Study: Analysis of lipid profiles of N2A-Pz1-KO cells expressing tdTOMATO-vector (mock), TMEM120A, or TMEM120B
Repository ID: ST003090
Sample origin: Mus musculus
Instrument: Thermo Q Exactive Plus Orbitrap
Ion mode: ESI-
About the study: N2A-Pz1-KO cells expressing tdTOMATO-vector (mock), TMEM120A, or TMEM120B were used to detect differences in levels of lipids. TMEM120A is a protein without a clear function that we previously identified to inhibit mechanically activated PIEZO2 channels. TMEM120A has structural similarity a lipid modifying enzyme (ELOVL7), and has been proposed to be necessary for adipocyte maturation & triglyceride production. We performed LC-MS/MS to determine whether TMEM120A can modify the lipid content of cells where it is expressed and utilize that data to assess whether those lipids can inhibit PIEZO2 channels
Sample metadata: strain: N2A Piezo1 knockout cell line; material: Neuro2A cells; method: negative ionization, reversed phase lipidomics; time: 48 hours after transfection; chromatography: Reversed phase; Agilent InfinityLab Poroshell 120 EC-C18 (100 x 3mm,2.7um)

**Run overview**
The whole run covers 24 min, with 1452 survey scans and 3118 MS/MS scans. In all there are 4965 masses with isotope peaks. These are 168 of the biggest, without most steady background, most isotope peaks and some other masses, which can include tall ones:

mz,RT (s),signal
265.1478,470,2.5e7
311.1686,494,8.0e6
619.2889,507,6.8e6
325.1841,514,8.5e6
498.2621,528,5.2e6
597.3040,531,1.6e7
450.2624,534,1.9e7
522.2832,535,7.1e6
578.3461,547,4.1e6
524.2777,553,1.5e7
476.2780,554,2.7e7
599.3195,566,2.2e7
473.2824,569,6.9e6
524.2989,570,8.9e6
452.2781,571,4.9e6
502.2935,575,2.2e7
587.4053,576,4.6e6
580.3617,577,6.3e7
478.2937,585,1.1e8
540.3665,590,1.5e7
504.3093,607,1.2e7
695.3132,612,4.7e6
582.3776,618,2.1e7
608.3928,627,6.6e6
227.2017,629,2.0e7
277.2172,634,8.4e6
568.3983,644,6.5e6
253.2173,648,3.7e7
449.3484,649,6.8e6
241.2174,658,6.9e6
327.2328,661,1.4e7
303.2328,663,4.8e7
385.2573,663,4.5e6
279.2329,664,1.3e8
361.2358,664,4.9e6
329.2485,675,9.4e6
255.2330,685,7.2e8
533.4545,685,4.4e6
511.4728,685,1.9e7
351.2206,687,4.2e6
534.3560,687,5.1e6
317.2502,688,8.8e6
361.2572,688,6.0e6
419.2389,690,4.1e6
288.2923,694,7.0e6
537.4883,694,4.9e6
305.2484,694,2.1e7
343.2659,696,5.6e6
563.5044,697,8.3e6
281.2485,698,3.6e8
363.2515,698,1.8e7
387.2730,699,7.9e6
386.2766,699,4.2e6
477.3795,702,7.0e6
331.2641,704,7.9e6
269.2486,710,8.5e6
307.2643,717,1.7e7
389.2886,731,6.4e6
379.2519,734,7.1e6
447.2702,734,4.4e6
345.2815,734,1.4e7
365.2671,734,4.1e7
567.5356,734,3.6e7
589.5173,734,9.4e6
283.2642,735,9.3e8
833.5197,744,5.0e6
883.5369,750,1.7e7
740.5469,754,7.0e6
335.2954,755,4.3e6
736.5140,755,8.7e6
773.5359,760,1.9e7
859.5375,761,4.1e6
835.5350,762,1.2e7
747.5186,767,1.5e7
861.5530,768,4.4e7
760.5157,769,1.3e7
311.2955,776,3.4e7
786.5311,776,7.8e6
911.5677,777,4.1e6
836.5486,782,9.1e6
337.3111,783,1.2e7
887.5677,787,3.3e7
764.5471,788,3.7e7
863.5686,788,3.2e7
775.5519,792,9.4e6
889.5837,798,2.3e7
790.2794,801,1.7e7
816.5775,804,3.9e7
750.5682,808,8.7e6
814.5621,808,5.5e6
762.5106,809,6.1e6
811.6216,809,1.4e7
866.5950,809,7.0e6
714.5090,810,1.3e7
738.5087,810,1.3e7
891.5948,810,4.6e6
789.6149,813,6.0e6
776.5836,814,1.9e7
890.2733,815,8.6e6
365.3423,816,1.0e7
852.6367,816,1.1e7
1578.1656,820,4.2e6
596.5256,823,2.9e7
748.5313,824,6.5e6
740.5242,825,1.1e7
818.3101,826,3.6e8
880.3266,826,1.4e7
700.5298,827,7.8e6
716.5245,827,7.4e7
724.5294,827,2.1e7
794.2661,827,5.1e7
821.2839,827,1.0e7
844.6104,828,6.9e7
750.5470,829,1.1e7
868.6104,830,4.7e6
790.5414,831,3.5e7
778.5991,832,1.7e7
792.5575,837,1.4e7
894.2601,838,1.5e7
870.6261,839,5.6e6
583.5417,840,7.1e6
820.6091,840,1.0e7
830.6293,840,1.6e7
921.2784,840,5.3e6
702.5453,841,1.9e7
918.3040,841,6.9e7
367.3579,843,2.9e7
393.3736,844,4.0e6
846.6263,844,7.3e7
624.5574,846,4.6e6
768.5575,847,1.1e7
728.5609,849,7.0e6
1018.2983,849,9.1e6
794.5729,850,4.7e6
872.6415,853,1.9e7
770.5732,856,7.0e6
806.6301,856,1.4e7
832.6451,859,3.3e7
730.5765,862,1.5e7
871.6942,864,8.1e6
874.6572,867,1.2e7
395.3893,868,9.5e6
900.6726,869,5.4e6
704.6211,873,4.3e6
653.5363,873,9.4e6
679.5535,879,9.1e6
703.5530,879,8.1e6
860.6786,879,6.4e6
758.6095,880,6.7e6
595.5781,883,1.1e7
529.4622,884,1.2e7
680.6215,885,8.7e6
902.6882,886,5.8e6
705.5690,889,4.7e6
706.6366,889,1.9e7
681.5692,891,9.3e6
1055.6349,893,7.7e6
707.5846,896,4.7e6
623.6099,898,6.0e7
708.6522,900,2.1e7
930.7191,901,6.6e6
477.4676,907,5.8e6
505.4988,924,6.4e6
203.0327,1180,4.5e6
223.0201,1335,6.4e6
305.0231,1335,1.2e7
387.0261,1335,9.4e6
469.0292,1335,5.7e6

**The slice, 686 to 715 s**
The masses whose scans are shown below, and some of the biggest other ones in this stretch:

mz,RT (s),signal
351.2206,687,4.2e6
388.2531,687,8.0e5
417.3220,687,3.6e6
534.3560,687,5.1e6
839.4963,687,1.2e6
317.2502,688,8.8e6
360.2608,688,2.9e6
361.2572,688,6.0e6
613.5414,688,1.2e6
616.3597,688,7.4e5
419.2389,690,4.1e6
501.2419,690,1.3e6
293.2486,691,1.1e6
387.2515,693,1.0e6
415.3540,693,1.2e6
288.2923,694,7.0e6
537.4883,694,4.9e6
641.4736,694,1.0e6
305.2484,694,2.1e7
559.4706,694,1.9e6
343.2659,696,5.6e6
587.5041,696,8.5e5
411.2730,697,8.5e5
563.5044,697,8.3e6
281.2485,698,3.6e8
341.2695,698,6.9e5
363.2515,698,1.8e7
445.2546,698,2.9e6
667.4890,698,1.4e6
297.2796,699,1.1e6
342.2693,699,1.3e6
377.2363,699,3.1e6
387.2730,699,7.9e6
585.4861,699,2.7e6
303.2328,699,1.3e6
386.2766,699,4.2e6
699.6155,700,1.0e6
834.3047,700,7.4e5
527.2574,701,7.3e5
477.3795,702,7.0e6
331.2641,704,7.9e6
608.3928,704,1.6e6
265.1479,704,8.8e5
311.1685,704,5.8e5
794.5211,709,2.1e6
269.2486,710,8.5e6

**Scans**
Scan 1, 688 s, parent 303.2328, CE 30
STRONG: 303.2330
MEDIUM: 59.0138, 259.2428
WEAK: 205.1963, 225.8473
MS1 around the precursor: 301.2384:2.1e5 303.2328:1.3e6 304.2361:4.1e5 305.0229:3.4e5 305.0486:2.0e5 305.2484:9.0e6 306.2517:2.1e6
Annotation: Ion C20H31O2-, likely [M-H]- of C20H32O2; structure open. Confidence 0.97. Likely class: Fatty Acyls.
Annotated peaks: 59.0138 = C2H3O2-; 205.1963 = C15H25- (loss of C5H6O2); 259.2428 = C19H31- (loss of CO2); 303.2330 = C20H31O2- (precursor)

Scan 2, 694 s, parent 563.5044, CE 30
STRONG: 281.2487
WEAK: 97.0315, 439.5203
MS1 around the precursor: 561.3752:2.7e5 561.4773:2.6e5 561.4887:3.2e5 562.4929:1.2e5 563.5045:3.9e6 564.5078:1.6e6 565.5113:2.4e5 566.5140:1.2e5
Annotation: The ion is C36H67O4-. Confidence 0.95. Likely class: Fatty Acyls.
Annotated peaks: 281.2487 = C18H33O2-

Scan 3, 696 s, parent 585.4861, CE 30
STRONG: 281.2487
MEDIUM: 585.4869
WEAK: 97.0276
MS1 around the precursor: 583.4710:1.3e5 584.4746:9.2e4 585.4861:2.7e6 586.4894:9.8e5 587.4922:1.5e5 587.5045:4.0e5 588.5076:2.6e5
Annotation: Likely FAHFA 36:1, CCCCCCCCC=CCCCCCCCC(=O)OC(CCCCCCCCC)CCCCCCCC(=O)O or a close isomer (C36H68O4, [M+Na-2H]-). This ion alone may not settle the call. Confidence 0.73.
Annotated peaks: 281.2487 = C18H33O2-; 585.4869 = C36H66NaO4- (precursor)

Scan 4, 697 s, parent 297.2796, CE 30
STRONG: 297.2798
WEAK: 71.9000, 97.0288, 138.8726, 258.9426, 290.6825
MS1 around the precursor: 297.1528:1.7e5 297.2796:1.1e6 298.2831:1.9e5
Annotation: Best ion formula, uncertain: C19H37O2-.

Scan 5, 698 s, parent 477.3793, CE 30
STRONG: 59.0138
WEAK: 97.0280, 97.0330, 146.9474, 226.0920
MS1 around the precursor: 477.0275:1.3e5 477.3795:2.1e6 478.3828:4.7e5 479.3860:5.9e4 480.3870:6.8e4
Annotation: By mass alone: 59.0138 C2H3O2-. Formula candidates: C26H53O7- 0.58. The first would be C26H54O7 as [M-H]-. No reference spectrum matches.

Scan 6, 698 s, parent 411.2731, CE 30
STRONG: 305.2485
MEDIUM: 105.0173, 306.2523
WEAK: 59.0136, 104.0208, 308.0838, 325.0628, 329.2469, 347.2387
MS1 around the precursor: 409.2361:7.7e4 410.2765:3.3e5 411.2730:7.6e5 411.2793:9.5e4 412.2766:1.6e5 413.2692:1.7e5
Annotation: No formula scored well. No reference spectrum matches.

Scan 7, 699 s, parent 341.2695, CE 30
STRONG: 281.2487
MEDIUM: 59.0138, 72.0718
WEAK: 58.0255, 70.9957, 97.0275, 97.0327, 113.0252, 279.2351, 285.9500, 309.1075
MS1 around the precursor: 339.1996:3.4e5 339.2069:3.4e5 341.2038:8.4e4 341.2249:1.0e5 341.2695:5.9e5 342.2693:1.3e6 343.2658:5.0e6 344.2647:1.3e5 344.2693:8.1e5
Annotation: The ion is C20H37O4-. Confidence 0.96.
Annotated peaks: 59.0138 = C2H3O2-; 281.2487 = C18H33O2- (loss of C2H4O2)

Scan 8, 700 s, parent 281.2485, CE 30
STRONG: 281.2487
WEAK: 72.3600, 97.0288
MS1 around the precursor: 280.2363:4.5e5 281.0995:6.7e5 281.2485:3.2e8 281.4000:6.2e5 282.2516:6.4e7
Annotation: Best ion formula, uncertain: C18H33O2-. This ion alone may not settle the call.

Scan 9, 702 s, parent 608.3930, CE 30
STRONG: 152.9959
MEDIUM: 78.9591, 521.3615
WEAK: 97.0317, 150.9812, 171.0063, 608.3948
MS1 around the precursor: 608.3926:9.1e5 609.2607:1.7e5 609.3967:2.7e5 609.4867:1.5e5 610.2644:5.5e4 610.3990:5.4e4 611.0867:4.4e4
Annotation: Likely the lipid PS O-24:0 (C30H60NO9P, [M-H]-). Confidence 0.83.
Annotated peaks: 78.9591 = O3P-; 152.9959 = C3H6O5P-; 521.3615 = C27H54O7P- (loss of C3H5NO2); 608.3948 = C30H59NO9P- (precursor)

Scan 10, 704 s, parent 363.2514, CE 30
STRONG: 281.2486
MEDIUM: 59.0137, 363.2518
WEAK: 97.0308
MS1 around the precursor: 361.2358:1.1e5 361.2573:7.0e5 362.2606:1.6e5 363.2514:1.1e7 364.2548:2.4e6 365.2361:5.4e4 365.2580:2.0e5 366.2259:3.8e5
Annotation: Appears at about the same time as scan 7, and together they fit one molecule, C18H34O2, as [M+CH3COO]- there and [M-H+CH3COONa]- here. The ion is then C20H36NaO4-.
Annotated peaks: 59.0137 = C2H3O2-; 281.2486 = C18H33O2- (loss of C2H3NaO2); 363.2518 = C20H36NaO4- (precursor)

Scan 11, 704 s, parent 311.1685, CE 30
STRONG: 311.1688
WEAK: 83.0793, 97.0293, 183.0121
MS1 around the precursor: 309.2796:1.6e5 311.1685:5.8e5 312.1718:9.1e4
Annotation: [M-H]- of C17H28O3S; a weak lead is C11-LAS, CCCCCCC(CCCC)c1ccc(S(=O)(=O)O)cc1 or something close to it. Confidence 0.53.
Annotated peaks: 97.0293 = C5H5O2-; 183.0121 = C8H7O3S-; 311.1688 = C17H27O3S- (precursor)
Ranked candidates for C17H28O3S [M-H]-: C11-LAS, CCCCCCC(CCCC)c1ccc(S(=O)(=O)O)cc1: 0.23; 4-undecan-3-ylbenzenesulfonic acid, CCCCCCCCC(CC)c1ccc(S(=O)(=O)O)cc1: 0.05; none of these: 0.72

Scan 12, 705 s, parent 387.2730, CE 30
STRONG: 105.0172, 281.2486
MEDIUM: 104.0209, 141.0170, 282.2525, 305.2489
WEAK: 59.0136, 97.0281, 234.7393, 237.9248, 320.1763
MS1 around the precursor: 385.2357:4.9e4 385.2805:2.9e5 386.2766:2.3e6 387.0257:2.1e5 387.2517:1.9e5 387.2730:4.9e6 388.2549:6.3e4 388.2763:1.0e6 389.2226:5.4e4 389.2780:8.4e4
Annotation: By mass alone: 59.0136 C2H3O2-. No formula scored well. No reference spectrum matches.

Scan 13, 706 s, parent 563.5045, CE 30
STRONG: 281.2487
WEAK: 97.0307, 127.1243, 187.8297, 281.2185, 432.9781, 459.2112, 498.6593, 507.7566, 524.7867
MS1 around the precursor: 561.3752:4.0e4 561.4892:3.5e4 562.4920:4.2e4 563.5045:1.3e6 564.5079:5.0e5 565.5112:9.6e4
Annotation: Comes out with scan 3, and together they fit one molecule, C36H68O4, as [M+Na-2H]- there and [M-H]- here. The ion is then C36H67O4-.
Annotated peaks: 281.2487 = C18H33O2-

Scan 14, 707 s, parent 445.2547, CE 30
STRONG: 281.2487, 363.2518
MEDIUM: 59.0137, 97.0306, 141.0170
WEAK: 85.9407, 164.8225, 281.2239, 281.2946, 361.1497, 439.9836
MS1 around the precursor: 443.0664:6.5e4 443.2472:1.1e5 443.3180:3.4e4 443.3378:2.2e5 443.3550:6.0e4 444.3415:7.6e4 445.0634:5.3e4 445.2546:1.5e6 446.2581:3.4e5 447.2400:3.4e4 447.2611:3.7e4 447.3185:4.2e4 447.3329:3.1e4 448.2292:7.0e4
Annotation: Tentatively the lipid FA 22:4 (C22H36O2, [M+CF3COO]-). This ion alone may not settle the call. Confidence 0.54.
Annotated peaks: 59.0137 = C2H3O2-; 141.0170 = C4H4F3O2-; 281.2487 = C18H33O2-

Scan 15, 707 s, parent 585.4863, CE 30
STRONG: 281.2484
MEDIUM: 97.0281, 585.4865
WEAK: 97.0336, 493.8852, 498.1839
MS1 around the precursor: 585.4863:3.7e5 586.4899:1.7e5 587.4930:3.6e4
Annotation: Comes out with scan 7, and together they fit one molecule, C18H34O2, as [M+CH3COO]- there and [2M+Na-2H]- here. Without that clue: [M+Na-2H]- of C36H68O4; a weak lead is FAHFA 36:1, CCCCCCCCC=CCCCCCCCC(=O)OC(CCCCCCCCC)CCCCCCCC(=O)O or something close to it. This ion alone may not settle the call. Confidence 0.67.
Annotated peaks: 97.0281 = C3H6NaO2-; 281.2484 = C18H33O2-; 585.4865 = C36H66NaO4- (precursor)

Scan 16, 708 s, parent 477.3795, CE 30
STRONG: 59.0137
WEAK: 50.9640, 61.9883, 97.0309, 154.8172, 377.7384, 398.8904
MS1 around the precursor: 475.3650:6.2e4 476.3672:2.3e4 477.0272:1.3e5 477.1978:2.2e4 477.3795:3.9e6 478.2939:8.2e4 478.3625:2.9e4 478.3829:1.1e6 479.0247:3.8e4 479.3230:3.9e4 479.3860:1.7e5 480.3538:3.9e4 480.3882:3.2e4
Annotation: By mass alone: 59.0137 C2H3O2-. Formula candidates: C26H53O7- 0.61. The first would be C26H54O7 as [M-H]-. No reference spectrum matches.

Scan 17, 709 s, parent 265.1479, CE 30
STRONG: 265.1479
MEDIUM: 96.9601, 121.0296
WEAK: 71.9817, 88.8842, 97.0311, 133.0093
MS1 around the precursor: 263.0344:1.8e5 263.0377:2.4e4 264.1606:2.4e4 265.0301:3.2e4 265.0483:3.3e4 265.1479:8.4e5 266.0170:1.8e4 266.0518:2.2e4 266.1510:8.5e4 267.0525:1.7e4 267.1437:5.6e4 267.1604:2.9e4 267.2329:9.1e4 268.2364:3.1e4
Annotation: Likely Dodecyl sulfate, CCCCCCCCCCCCOS(=O)(=O)O or a close isomer (C12H26O4S, [M-H]-). Confidence 0.73. Likely class: Organic sulfuric acids and derivatives.
Annotated peaks: 96.9601 = HO4S-; 265.1479 = C12H25O4S- (precursor)

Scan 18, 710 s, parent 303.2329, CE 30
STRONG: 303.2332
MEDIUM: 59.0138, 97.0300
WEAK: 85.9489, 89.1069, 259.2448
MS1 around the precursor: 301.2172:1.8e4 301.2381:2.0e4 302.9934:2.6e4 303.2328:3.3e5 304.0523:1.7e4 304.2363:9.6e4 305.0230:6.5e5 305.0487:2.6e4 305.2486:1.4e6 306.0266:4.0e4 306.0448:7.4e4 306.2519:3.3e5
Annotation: Ion C20H31O2-, likely [M-H]- of C20H32O2; structure open. Confidence 0.84. Likely class: Fatty Acyls.
Annotated peaks: 59.0138 = C2H3O2-; 97.0300 = C5H5O2-; 259.2448 = C19H31- (loss of CO2); 303.2332 = C20H31O2- (precursor)

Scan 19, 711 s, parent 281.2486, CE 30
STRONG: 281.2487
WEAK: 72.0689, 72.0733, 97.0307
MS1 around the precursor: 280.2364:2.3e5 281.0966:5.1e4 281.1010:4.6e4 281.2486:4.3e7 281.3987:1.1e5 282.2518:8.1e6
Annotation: Best ion formula, uncertain: C18H33O2-. May be an in-source fragment.

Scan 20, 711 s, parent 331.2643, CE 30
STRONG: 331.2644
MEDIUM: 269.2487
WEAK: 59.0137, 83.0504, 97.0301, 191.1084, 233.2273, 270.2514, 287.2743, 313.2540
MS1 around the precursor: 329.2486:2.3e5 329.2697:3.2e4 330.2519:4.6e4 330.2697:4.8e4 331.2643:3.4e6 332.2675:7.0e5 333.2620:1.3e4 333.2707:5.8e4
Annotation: The ion is C22H35O2-.

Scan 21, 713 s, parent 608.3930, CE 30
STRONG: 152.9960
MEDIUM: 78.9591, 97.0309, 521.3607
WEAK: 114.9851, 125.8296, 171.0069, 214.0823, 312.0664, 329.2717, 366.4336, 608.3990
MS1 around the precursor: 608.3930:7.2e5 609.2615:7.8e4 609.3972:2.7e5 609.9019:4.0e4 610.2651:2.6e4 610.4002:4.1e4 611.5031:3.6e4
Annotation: Likely the lipid PS O-24:0 (C30H60NO9P, [M-H]-). Confidence 0.82.
Annotated peaks: 78.9591 = O3P-; 152.9960 = C3H6O5P-; 171.0069 = C3H8O6P-; 521.3607 = C27H54O7P- (loss of C3H5NO2); 608.3990 = C30H59NO9P- (precursor)

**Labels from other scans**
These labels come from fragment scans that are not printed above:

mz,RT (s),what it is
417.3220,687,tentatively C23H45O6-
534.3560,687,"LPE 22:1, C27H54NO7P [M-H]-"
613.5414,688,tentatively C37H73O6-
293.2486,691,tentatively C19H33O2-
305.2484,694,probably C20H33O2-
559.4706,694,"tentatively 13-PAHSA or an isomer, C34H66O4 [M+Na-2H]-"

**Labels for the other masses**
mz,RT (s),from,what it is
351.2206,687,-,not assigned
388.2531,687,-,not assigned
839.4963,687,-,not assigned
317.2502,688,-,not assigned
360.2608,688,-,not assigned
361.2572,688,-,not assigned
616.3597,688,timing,probably [M-H+CH3COONa]- of the molecule that gives 534.3560 (LPE 22:1)
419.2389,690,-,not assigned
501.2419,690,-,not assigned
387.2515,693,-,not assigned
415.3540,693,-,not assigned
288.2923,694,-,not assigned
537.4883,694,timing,probably [M-H]- of the molecule that gives 559.4706 (tentatively 13-PAHSA or an isomer)
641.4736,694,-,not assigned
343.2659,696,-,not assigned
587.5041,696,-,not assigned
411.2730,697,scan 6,not assigned
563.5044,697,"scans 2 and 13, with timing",probably [M-H]- of the molecule that gives 585.4861 (likely FAHFA 36:1 or an isomer)
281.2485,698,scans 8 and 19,"tentatively C18H33O2-, which with 363.2515 fits [M-H]- of C18H34O2"
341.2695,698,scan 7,C20H37O4-
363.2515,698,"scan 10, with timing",probably [M-H+CH3COONa]- of the molecule that gives 281.2485 (tentatively C18H34O2)
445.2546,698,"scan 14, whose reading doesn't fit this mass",not assigned
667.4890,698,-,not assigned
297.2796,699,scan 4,tentatively C19H37O2-
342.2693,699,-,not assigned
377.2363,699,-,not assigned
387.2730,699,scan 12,not assigned
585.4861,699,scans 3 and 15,"likely FAHFA 36:1 or an isomer, C36H68O4 [M+Na-2H]-"
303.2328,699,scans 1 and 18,probably C20H32O2 [M-H]-
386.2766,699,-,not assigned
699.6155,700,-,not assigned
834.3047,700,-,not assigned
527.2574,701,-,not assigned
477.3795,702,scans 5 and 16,not assigned
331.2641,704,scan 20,probably C22H35O2-
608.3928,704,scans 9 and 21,"likely PS O-24:0, C30H60NO9P [M-H]-"
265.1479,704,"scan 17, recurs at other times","likely Dodecyl sulfate or an isomer, C12H26O4S [M-H]-, usually a lab contaminant (perhaps background, or a peak's tail)"
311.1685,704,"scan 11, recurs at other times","tentatively C11-LAS or an isomer, C17H28O3S [M-H]-, usually a lab contaminant (perhaps background, or a peak's tail)"
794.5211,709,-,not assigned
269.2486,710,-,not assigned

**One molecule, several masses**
- At 687 s, 2 masses probably come from one molecule, LPE 22:1 (C27H54NO7P): 534.3560 [M-H]- and 616.3597 [M-H+CH3COONa]-.
- At 694 s, 2 masses probably come from one molecule, tentatively 13-PAHSA or an isomer (C34H66O4): 559.4706 [M+Na-2H]- and 537.4883 [M-H]-.
- At 698 s, 2 masses probably come from one molecule, C18H34O2: 281.2485 [M-H]- and 363.2515 [M-H+CH3COONa]-.
- At 699 s, 2 masses probably come from one molecule, likely FAHFA 36:1 or an isomer (C36H68O4): 585.4861 [M+Na-2H]- and 563.5044 [M-H]-.